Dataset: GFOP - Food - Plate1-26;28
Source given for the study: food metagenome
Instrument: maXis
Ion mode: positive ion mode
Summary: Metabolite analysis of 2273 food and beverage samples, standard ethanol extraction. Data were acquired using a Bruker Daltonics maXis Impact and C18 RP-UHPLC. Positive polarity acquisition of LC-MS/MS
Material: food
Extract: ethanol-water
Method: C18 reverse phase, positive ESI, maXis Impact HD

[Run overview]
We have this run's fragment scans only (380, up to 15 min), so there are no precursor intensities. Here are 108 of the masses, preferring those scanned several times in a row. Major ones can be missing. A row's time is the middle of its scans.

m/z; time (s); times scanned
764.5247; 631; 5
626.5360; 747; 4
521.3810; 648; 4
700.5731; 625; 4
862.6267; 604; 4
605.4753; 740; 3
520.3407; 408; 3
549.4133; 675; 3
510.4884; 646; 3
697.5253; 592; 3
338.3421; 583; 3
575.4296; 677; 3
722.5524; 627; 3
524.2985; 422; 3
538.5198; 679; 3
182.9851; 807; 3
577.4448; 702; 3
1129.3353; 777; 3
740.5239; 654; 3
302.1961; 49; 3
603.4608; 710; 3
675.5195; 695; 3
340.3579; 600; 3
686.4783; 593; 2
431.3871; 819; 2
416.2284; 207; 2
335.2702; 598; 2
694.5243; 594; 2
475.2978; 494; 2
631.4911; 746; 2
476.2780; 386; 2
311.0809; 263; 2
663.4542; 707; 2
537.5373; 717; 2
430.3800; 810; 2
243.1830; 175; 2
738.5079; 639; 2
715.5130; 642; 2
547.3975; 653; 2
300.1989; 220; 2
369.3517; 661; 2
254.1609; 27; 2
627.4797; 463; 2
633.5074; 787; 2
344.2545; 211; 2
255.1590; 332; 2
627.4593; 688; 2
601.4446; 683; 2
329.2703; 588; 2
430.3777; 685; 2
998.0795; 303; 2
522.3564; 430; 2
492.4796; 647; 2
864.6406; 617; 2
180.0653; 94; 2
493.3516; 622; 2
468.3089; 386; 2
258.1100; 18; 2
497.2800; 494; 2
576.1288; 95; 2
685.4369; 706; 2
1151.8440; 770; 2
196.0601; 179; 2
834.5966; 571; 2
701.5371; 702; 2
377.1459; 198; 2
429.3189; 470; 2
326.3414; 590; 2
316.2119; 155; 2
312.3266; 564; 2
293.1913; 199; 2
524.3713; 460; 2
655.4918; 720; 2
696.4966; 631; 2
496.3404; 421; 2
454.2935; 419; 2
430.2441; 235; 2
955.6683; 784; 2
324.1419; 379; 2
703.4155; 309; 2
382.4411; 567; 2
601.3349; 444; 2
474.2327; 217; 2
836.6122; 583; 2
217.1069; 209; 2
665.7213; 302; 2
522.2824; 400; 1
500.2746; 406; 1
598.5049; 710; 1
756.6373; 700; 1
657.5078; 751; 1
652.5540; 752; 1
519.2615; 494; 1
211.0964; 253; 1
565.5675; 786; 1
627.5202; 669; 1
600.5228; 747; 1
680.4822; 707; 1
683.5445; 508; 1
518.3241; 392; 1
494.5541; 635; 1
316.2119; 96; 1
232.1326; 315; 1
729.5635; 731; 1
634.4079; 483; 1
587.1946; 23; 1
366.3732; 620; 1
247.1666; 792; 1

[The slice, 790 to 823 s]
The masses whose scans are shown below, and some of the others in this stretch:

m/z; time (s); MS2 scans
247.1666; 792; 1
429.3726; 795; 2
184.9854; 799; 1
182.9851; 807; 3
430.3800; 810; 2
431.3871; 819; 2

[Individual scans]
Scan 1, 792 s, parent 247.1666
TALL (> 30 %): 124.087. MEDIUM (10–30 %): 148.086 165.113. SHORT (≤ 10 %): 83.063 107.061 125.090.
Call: Best ion formula, uncertain: C12H19N6+. (p = 0.74).
Fragment ions:
- m/z 107.061 C6H7N2+
- m/z 124.087 C6H10N3+
- m/z 165.113 C8H13N4+ (C4H6N2 lost)

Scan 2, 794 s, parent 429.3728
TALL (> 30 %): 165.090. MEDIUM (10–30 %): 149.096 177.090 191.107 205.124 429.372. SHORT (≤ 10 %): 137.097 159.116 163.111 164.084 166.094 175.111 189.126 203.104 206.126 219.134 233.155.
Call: Composition C29H49O2+; not identified further. (p = 0.98).
Fragment ions:
- m/z 149.096 C10H13O+
- m/z 163.111 C11H15O+
- m/z 165.090 C10H13O2+
- m/z 191.107 C12H15O2+
- m/z 429.372 C29H49O2+ (precursor)
Possible structures for C29H48O2 [M+H]+ (probability):
- Cc1c(C)c2c(c(C)c1O)CCC(C)(C=CCC(C)CCCC(C)CCCC(C)C)O2 26%
- other 74%

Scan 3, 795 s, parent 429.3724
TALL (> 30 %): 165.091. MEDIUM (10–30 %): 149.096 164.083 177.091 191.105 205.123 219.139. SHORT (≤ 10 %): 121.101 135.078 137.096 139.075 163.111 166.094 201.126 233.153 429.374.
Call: C29H49O2+; most likely C29H48O2 as [M+H]+. No structure assigned. (p = 0.73).
Fragment ions:
- m/z 137.096 C9H13O+
- m/z 139.075 C8H11O2+
- m/z 149.096 C10H13O+
- m/z 163.111 C11H15O+
- m/z 164.083 C10H12O2+•
- m/z 165.091 C10H13O2+
- m/z 177.091 C11H13O2+
- m/z 205.123 C13H17O2+
- m/z 219.139 C14H19O2+
- m/z 233.153 C15H21O2+
- m/z 429.374 C29H49O2+ (precursor)

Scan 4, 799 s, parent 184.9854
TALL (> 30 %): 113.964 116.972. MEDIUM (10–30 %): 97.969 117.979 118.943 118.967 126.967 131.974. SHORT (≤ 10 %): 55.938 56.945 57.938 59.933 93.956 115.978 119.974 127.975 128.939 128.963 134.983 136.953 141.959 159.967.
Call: Reads as inorganic or metal-containing ion. (p = 0.80)

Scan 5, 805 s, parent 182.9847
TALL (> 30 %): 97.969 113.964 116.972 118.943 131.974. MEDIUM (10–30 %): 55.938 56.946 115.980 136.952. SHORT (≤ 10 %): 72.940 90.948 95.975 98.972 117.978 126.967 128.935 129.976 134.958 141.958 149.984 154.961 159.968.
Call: Reads as inorganic or metal-containing ion. (p = 0.80)

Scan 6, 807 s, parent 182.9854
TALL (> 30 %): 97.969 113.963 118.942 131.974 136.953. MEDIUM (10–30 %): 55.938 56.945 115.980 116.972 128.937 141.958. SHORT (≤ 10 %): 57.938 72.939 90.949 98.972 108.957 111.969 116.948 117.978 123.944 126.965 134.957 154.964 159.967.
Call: Reads as inorganic or metal-containing ion. (p = 0.80)

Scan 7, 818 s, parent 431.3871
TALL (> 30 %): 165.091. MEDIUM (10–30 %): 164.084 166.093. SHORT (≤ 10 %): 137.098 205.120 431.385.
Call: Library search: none. Candidate ion formulas, none certain: C29H51O2+, score 0.15.

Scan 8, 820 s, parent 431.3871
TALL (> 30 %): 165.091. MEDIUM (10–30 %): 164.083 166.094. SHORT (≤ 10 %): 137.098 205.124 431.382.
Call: alpha-Tocopherol, Cc1c(C)c2c(c(C)c1O)CCC(C)(CCCC(C)CCCC(C)CCCC(C)C)O2 or a close isomer (C29H50O2, [M+H]+). (p = 0.94).
Fragment ions:
- m/z 164.083 C10H12O2+•
- m/z 165.091 C10H13O2+

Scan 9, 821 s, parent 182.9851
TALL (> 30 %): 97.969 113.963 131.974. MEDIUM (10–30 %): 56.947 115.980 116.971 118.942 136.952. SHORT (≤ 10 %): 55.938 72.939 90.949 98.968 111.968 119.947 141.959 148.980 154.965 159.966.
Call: Reads as inorganic or metal-containing ion. (p = 0.80)

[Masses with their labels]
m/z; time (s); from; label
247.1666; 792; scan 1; tentatively C12H19N6+
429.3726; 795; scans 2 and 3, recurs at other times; probably C29H48O2 [M+H]+ (perhaps background, or a peak's tail)
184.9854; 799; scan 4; probably an inorganic or metal-containing ion
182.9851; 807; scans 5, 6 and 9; probably an inorganic or metal-containing ion
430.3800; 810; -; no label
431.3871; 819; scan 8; alpha-Tocopherol or an isomer, C29H50O2 [M+H]+